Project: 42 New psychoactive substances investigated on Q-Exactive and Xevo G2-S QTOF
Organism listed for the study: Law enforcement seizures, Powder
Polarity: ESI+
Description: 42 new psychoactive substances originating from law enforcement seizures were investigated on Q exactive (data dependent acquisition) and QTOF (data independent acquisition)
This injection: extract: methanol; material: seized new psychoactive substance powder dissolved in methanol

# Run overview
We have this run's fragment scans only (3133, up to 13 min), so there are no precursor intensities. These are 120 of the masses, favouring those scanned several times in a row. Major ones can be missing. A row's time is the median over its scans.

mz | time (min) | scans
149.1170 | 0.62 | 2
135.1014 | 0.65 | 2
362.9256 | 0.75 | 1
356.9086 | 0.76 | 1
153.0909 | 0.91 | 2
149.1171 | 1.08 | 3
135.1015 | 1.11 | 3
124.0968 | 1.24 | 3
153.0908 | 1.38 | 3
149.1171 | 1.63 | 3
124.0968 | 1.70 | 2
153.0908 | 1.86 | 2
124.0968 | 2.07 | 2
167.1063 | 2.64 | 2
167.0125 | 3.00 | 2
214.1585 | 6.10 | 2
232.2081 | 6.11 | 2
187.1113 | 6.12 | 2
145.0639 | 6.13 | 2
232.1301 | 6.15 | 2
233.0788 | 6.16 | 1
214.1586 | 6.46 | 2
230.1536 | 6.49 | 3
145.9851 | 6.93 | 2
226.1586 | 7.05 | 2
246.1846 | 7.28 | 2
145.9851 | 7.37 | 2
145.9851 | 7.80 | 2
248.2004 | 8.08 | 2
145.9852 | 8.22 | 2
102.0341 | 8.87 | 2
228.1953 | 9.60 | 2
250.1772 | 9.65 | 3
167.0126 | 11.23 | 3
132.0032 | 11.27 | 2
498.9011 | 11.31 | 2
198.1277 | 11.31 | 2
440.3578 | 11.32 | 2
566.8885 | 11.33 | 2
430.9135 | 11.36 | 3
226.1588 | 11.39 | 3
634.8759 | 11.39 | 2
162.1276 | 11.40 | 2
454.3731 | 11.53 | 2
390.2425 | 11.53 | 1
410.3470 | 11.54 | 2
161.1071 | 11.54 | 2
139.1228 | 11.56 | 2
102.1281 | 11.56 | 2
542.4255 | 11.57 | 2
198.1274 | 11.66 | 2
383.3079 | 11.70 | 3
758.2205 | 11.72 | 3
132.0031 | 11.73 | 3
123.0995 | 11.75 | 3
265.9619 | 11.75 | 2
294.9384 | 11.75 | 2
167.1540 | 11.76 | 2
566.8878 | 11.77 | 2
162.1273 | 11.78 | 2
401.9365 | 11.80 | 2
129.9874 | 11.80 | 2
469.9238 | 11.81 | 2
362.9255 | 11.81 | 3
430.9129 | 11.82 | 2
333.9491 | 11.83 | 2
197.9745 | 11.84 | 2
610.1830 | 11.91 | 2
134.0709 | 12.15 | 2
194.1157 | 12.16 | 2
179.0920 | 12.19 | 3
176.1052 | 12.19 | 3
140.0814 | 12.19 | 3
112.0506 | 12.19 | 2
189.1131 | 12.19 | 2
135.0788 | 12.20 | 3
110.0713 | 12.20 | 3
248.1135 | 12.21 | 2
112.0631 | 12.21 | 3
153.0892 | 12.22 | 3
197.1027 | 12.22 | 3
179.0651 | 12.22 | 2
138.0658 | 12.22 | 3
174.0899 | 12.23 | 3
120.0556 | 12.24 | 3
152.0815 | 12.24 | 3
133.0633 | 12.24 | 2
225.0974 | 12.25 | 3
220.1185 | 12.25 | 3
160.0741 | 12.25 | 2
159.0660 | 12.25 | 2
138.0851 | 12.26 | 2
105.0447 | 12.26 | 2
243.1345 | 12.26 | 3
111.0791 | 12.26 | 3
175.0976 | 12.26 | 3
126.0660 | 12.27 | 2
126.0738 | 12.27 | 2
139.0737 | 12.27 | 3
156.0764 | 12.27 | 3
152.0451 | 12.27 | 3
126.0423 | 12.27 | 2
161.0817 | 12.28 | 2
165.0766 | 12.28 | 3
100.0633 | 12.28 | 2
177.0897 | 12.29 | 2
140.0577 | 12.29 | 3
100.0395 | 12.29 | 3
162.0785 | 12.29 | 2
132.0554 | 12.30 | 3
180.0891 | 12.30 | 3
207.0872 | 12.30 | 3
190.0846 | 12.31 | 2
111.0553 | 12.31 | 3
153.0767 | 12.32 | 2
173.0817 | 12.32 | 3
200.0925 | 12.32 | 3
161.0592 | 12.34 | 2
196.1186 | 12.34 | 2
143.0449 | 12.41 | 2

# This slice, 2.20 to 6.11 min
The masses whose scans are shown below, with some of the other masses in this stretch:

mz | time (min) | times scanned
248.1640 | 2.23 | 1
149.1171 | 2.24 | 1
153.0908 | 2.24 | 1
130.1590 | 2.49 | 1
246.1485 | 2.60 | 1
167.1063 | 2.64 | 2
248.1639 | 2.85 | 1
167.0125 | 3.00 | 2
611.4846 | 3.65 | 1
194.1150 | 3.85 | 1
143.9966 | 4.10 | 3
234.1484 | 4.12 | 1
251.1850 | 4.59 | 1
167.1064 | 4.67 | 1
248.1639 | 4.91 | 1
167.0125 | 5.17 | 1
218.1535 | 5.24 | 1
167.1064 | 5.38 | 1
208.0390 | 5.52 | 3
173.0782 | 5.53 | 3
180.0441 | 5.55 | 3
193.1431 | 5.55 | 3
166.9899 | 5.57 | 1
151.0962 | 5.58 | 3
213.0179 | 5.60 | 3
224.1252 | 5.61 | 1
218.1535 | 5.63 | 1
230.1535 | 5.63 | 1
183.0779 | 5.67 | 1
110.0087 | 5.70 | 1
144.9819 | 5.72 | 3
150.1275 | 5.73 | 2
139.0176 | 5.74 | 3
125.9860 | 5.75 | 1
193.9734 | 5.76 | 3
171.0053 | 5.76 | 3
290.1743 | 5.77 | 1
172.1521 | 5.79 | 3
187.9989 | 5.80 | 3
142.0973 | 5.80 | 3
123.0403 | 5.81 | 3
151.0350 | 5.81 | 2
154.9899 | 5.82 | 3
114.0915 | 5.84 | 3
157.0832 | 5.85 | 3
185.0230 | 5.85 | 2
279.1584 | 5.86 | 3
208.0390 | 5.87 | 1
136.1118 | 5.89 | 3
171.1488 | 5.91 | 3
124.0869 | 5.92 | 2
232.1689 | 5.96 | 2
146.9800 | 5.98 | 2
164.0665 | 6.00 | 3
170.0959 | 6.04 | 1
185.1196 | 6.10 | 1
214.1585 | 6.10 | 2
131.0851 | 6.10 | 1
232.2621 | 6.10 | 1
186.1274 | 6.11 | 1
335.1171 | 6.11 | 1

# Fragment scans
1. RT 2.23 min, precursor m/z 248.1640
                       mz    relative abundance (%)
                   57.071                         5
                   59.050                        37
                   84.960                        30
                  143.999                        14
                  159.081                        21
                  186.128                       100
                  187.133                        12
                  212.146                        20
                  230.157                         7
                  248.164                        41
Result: Ion C15H22NO2+, likely [M+H]+ of C15H21NO2; structure open.
Assigned peaks: 57.071 = C4H9+; 59.050 = C3H7O+; 159.081 = C11H11O+ (C4H11NO lost); 186.128 = C13H16N+ (C2H6O2 lost); 212.146 = C15H18N+ (2 H2O lost); 230.157 = C15H20NO+ (H2O lost); 248.164 = precursor

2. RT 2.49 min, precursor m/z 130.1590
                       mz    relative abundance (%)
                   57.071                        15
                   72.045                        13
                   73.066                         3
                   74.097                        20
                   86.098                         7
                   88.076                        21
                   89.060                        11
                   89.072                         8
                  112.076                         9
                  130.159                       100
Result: The ion is C8H20N+.

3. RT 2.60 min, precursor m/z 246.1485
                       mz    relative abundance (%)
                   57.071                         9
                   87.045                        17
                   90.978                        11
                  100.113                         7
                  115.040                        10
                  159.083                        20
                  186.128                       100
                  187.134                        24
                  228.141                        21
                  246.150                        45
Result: Tentative composition C15H20NO2+.
Assigned peaks: 57.071 = C4H9+; 87.045 = C4H7O2+; 100.113 = C6H14N+; 159.083 = C11H11O+ (C4H9NO lost); 186.128 = C13H16N+ (C2H4O2 lost); 246.150 = precursor
Structure candidates for C15H19NO2 [M+H]+, most likely first: 3-(1-butylindol-3-yl)propanoic acid, CCCCn1cc(CCC(=O)O)c2ccccc21 (10%); other (90%)

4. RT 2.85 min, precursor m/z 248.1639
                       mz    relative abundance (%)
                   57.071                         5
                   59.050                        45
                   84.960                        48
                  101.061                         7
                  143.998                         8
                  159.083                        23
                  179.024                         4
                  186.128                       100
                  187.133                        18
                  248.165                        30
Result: Ion C15H22NO2+, likely [M+H]+ of C15H21NO2; structure open.
Assigned peaks: 57.071 = C4H9+; 59.050 = C3H7O+; 101.061 = C5H9O2+; 186.128 = C13H16N+ (C2H6O2 lost); 248.165 = precursor

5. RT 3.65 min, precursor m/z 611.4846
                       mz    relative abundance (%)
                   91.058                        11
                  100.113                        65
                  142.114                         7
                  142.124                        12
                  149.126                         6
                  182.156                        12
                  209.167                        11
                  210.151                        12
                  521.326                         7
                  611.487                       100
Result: Low-mass fragments fit 142.124 C8H16NO+, 100.113 C6H14N+. Formula: undetermined. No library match.

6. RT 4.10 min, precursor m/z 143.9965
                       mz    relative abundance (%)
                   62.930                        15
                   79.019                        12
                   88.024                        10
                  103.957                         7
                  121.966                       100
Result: Likely inorganic or metal-containing ion.

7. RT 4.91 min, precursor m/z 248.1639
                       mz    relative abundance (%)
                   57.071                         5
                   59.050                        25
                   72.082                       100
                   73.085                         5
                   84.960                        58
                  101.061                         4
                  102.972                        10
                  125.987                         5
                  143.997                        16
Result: Low-mass fragments fit 72.082 C4H10N+, 59.050 C3H7O+, 57.071 C4H9+. Formula: undetermined. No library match.

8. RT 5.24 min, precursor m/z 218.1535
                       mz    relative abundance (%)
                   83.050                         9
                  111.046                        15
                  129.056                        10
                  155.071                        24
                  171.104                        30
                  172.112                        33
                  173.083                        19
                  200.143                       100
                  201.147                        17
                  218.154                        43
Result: Tentatively 1-(2,3-dihydro-1H-inden-5-yl)-2-(methylamino)butan-1-one, CCC(NC)C(=O)c1ccc2c(c1)CCC2 or a related isomer (C14H19NO, [M+H]+).
Assigned peaks: 83.050 = C5H7O+; 172.112 = C12H14N+ (C2H6O lost); 200.143 = C14H18N+ (H2O lost); 218.154 = precursor
Structure candidates for C14H19NO [M+H]+, most likely first: 1-(2,3-dihydro-1H-inden-5-yl)-2-(methylamino)butan-1-one, CCC(NC)C(=O)c1ccc2c(c1)CCC2 (41%); 1-(2,3-dihydro-1H-inden-5-yl)-2-(ethylamino)propan-1-one, CCNC(C)C(=O)c1ccc2c(c1)CCC2 (3%); other (56%)

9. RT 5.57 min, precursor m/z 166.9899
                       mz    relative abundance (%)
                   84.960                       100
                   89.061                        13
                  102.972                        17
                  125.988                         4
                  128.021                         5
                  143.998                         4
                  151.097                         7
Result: Likely inorganic or metal-containing ion.

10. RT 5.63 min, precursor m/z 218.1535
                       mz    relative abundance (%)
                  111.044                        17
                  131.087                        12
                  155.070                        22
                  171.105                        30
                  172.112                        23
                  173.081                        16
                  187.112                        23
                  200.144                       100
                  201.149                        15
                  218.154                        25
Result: Tentatively 1-(2,3-dihydro-1H-inden-5-yl)-2-(methylamino)butan-1-one, CCC(NC)C(=O)c1ccc2c(c1)CCC2 or a related isomer (C14H19NO, [M+H]+).
Assigned peaks: 131.087 = C10H11+ (C4H9NO lost); 172.112 = C12H14N+ (C2H6O lost); 187.112 = C13H15O+ (CH5N lost); 200.144 = C14H18N+ (H2O lost); 218.154 = precursor
Structure candidates for C14H19NO [M+H]+, most likely first: 1-(2,3-dihydro-1H-inden-5-yl)-2-(methylamino)butan-1-one, CCC(NC)C(=O)c1ccc2c(c1)CCC2 (41%); 1-(2,3-dihydro-1H-inden-5-yl)-2-(ethylamino)propan-1-one, CCNC(C)C(=O)c1ccc2c(c1)CCC2 (3%); other (56%)

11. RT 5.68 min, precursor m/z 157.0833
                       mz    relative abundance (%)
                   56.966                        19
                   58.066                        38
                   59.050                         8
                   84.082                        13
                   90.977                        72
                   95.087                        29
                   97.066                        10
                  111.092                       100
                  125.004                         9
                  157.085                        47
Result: Low-mass fragments fit 111.092 C6H11N2+, 59.050 C3H7O+. Formula: undetermined. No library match.

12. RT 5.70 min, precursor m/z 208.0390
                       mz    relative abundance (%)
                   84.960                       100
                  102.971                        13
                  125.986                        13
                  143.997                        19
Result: Likely calcium adduct ion: CaC7H10N3O2+.

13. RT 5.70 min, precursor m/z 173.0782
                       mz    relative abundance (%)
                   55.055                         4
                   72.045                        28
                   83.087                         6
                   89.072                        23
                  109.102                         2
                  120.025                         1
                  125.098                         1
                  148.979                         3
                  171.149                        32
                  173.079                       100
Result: Formula: undetermined. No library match.

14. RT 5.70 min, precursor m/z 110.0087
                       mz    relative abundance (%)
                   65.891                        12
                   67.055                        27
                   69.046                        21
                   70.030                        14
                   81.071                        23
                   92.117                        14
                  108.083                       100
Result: Formula: undetermined. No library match.

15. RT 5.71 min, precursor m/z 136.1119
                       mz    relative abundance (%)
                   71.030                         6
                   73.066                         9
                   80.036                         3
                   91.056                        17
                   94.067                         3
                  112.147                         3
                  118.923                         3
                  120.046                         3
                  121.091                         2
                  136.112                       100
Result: The ion is C9H14N+.

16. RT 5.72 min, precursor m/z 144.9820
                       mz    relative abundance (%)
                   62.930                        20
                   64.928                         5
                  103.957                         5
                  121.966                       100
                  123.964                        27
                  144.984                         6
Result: Likely inorganic or metal-containing ion.

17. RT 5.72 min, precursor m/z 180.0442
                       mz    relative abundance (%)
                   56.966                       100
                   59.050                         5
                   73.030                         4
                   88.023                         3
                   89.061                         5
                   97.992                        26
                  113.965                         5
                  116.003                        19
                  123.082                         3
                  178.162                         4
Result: Likely calcium adduct ion: CaC6H10N3O+.

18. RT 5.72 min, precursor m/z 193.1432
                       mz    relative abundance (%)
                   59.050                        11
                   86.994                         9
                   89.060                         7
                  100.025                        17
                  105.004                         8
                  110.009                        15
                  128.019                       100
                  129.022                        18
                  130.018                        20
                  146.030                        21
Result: Tentative composition C12H18NO+. The selected precursor is its M+1 isotope peak.

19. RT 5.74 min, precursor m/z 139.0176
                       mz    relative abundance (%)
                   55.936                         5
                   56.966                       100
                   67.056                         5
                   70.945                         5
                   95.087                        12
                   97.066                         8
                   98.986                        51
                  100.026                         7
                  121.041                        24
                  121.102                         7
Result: Likely calcium adduct ion: CaC4H7N2O+. This scan alone may not settle the call.

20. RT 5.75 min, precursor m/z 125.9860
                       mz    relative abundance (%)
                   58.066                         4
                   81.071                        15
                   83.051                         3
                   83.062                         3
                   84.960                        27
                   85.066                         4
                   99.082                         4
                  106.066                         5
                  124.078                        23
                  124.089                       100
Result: Formula: undetermined. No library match.

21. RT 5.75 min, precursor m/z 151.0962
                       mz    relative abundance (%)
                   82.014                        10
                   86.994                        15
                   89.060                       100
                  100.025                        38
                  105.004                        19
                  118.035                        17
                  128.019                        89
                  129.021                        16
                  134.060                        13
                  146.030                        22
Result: [M+H]+ of C6H14O4, probably Triethylene glycol, OCCOCCOCCO. Some main peaks are unassigned, so the spectrum may be mixed.

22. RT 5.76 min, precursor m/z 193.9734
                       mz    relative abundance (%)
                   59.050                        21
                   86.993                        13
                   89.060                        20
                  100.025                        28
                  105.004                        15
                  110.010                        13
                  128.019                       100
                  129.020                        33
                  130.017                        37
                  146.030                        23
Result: Formula: undetermined. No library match.

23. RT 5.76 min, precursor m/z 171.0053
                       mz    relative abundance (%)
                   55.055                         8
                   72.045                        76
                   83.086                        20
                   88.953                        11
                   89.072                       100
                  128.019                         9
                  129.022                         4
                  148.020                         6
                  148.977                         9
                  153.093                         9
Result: Formula: undetermined. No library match.

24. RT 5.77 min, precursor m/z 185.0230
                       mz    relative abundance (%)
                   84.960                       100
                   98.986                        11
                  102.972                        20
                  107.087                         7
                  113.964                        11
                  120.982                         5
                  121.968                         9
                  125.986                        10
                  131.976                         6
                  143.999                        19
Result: Likely calcium adduct ion: CaC6H8N3Na+.

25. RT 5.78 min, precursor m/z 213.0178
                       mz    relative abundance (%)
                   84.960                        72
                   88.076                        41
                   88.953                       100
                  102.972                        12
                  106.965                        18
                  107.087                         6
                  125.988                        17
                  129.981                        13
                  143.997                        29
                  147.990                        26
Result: Formula: undetermined. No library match.

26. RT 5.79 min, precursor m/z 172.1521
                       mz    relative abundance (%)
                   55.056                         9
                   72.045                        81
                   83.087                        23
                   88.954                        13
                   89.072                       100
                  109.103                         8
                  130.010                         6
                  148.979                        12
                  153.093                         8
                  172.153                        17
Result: Ion C9H19N2O+, likely [M+H]+ of C9H18N2O; structure open. The selected precursor is its M+1 isotope peak.

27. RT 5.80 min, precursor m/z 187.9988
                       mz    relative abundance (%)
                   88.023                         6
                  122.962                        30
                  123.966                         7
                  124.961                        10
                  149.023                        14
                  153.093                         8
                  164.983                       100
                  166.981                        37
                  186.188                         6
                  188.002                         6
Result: Likely inorganic or metal-containing ion.

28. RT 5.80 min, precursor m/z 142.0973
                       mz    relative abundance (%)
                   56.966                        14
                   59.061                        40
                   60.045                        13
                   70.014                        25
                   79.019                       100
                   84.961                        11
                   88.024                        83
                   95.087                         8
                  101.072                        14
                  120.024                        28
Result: Ion C6H12N3O+, likely [M+H]+ of C6H11N3O; structure open. Some main peaks are unassigned, so the spectrum may be mixed.

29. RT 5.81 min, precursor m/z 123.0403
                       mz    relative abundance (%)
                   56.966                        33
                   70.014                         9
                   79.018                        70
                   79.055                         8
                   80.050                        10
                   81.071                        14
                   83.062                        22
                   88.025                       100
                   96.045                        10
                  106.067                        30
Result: Formula: undetermined. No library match.

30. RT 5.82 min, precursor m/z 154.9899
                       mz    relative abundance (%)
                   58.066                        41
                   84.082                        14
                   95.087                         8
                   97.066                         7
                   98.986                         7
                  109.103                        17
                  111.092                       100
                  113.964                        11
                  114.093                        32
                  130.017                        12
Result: Formula: undetermined. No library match.

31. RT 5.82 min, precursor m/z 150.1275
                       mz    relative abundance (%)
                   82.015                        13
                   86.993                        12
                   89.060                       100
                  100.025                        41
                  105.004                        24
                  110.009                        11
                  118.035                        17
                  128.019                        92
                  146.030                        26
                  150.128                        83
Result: Formula: undetermined. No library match.

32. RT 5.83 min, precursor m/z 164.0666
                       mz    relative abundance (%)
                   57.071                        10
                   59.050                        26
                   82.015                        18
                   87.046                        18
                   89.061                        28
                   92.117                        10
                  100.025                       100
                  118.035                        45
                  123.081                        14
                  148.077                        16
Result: Likely magnesium adduct ion: MgC6H10N3O+. This scan alone may not settle the call.

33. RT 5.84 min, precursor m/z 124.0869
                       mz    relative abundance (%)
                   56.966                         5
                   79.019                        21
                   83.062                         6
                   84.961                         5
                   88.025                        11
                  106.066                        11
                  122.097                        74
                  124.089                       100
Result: Tentative composition C6H10N3+.

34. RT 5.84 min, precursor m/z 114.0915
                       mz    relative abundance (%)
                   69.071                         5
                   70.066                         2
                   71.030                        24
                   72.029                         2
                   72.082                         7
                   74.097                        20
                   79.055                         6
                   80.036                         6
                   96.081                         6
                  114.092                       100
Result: Ion C6H12NO+, likely [M+H]+ of C6H11NO; structure open.
Assigned peaks: 69.071 = C5H9+ (CH3NO lost); 70.066 = C4H8N+ (C2H4O lost); 72.082 = C4H10N+ (C2H2O lost); 79.055 = C6H7+ (H2O + NH3 lost); 96.081 = C6H10N+ (H2O lost); 114.092 = precursor
Structure candidates for C6H11NO [M+H]+, most likely first: Caprolactam, OC1=NCCCCC1 (39%); azepan-4-one, O=C1CCCNCC1 (3%); 2-Acetylpyrrolidine, CC(=O)C1CCCN1 (3%); other (55%)

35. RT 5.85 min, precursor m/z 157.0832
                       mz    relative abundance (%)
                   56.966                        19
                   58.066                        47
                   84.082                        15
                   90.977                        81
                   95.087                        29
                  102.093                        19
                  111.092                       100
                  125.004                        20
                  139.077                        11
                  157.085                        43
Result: Low-mass fragments fit 111.092 C6H11N2+. Formula: undetermined. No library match.

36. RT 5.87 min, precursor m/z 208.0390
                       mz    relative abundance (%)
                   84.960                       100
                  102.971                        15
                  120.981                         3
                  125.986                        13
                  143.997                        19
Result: Likely calcium adduct ion: CaC7H10N3O2+.

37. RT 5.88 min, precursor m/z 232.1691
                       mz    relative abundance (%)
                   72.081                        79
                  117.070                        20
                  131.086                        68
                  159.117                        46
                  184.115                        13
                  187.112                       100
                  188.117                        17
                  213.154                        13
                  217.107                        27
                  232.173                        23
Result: Tentative composition C15H22NO+.
Assigned peaks: 72.081 = C4H10N+; 117.070 = C9H9+; 131.086 = C10H11+; 159.117 = C12H15+ (C3H7NO lost); 187.112 = C13H15O+ (C2H7N lost); 232.173 = precursor

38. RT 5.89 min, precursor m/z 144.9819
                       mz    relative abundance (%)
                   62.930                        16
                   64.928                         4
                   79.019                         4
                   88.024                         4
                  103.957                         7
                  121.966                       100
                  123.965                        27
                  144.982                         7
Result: Likely inorganic or metal-containing ion.

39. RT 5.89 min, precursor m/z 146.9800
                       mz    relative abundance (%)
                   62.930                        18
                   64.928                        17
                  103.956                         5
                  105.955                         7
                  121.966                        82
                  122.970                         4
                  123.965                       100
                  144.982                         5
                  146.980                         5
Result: Likely inorganic or metal-containing ion.

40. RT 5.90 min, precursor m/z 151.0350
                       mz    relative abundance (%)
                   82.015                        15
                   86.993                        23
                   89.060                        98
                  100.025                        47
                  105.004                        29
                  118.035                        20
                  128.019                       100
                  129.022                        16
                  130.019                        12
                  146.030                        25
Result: Likely magnesium adduct ion: MgC5H7N2O2+.

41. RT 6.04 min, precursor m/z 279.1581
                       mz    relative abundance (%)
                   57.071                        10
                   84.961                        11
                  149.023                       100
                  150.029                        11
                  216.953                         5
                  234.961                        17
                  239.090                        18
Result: Ion C16H23O4+, likely [M+H]+ of C16H22O4; structure open. Likely class: Benzene and substituted derivatives.
Assigned peaks: 57.071 = C4H9+; 149.023 = C8H5O3+

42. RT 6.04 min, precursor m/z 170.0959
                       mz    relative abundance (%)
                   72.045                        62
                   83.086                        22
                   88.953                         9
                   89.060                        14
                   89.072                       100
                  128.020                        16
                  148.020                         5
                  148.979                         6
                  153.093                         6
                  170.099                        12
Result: Tentative composition C12H12N+. Possibly formed in the source. Some main peaks are unassigned, so the spectrum may be mixed.

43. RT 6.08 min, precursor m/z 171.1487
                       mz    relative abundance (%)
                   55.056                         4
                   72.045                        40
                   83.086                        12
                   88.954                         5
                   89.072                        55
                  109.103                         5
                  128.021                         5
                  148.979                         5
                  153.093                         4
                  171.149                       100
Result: Ion C9H19N2O+, likely [M+H]+ of C9H18N2O; structure open.
Assigned peaks: 55.056 = C4H7+; 72.045 = C3H6NO+ (C6H13N lost); 83.086 = C6H11+ (C3H8N2O lost); 89.072 = C3H9N2O+ (C6H10 lost); 109.103 = C8H13+ (CH6N2O lost); 171.149 = precursor
Structure candidates for C9H18N2O [M+H]+, most likely first: 3-Cyclohexyl-1,1-dimethylurea, CN(C)C(=O)NC1CCCCC1 (49%); other (51%)

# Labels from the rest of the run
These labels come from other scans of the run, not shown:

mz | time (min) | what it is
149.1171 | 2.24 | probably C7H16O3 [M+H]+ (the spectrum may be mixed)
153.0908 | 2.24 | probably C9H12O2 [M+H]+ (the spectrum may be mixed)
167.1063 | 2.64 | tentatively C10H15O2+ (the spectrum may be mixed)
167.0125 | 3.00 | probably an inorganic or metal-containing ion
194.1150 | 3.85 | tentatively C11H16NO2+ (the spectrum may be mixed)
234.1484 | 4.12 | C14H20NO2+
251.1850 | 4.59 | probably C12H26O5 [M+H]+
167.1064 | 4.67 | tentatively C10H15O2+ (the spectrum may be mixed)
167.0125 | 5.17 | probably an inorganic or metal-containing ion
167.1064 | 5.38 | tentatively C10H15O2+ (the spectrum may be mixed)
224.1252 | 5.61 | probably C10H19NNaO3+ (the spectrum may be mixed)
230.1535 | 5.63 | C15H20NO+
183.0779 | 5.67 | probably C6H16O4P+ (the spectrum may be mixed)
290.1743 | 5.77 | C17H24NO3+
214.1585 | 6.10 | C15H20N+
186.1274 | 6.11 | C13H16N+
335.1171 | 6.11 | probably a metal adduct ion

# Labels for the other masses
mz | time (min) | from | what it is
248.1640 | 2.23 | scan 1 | probably C15H21NO2 [M+H]+
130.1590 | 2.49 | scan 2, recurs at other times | probably C8H20N+ (perhaps background, or a peak's tail)
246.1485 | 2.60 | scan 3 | tentatively C15H20NO2+
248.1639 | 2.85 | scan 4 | probably C15H21NO2 [M+H]+
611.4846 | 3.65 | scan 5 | unassigned
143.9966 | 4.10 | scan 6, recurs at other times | probably an inorganic or metal-containing ion (perhaps background, or a peak's tail)
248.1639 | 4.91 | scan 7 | unassigned
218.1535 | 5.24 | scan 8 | tentatively 1-(2,3-dihydro-1H-inden-5-yl)-2-(methylamino)butan-1-one or an isomer, C14H19NO [M+H]+
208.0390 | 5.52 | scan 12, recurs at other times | probably a calcium adduct ion (perhaps background, or a peak's tail)
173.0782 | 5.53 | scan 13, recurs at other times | unassigned (perhaps background, or a peak's tail)
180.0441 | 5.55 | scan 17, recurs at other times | probably a calcium adduct ion (perhaps background, or a peak's tail)
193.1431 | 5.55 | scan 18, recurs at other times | perhaps an isotope peak of C12H18NO+ (perhaps background, or a peak's tail)
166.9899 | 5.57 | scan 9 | probably an inorganic or metal-containing ion
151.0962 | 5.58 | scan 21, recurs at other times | likely Triethylene glycol, C6H14O4 [M+H]+ (the spectrum may be mixed), usually a lab contaminant (perhaps background, or a peak's tail)
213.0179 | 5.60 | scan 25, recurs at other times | unassigned (perhaps background, or a peak's tail)
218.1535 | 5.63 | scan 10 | tentatively 1-(2,3-dihydro-1H-inden-5-yl)-2-(methylamino)butan-1-one or an isomer, C14H19NO [M+H]+
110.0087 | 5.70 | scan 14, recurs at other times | unassigned (perhaps background, or a peak's tail)
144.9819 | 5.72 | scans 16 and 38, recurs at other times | probably an inorganic or metal-containing ion (perhaps background, or a peak's tail)
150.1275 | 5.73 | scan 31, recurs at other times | unassigned (perhaps background, or a peak's tail)
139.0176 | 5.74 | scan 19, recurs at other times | probably a calcium adduct ion (perhaps background, or a peak's tail)
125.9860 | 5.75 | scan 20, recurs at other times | unassigned (perhaps background, or a peak's tail)
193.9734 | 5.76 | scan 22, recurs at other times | unassigned (perhaps background, or a peak's tail)
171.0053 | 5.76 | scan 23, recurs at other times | unassigned (perhaps background, or a peak's tail)
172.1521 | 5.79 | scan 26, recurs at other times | perhaps an isotope peak of C9H19N2O+ (perhaps background, or a peak's tail)
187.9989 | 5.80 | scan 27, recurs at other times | probably an inorganic or metal-containing ion (perhaps background, or a peak's tail)
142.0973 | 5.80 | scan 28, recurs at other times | probably C6H11N3O [M+H]+ (the spectrum may be mixed) (perhaps background, or a peak's tail)
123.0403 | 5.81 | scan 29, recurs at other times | unassigned (perhaps background, or a peak's tail)
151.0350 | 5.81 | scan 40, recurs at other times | probably a magnesium adduct ion (perhaps background, or a peak's tail)
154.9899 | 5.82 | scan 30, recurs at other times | unassigned (perhaps background, or a peak's tail)
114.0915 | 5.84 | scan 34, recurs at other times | probably C6H11NO [M+H]+ (perhaps background, or a peak's tail)
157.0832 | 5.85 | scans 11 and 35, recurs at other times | unassigned (perhaps background, or a peak's tail)
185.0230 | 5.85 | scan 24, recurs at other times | probably a calcium adduct ion (perhaps background, or a peak's tail)
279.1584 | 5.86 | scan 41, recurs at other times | probably C16H22O4 [M+H]+ (perhaps background, or a peak's tail)
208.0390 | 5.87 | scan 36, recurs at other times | probably a calcium adduct ion (perhaps background, or a peak's tail)
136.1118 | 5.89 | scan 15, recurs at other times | probably C9H14N+ (perhaps background, or a peak's tail)
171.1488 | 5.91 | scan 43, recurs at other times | probably C9H18N2O [M+H]+ (perhaps background, or a peak's tail)
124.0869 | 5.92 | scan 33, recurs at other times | tentatively C6H10N3+ (perhaps background, or a peak's tail)
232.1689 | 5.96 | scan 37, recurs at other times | tentatively C15H22NO+ (perhaps background, or a peak's tail)
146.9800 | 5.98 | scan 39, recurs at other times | probably an inorganic or metal-containing ion (perhaps background, or a peak's tail)
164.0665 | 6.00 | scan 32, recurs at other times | probably a magnesium adduct ion (perhaps background, or a peak's tail)
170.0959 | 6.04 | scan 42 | tentatively C12H12N+ (the spectrum may be mixed)
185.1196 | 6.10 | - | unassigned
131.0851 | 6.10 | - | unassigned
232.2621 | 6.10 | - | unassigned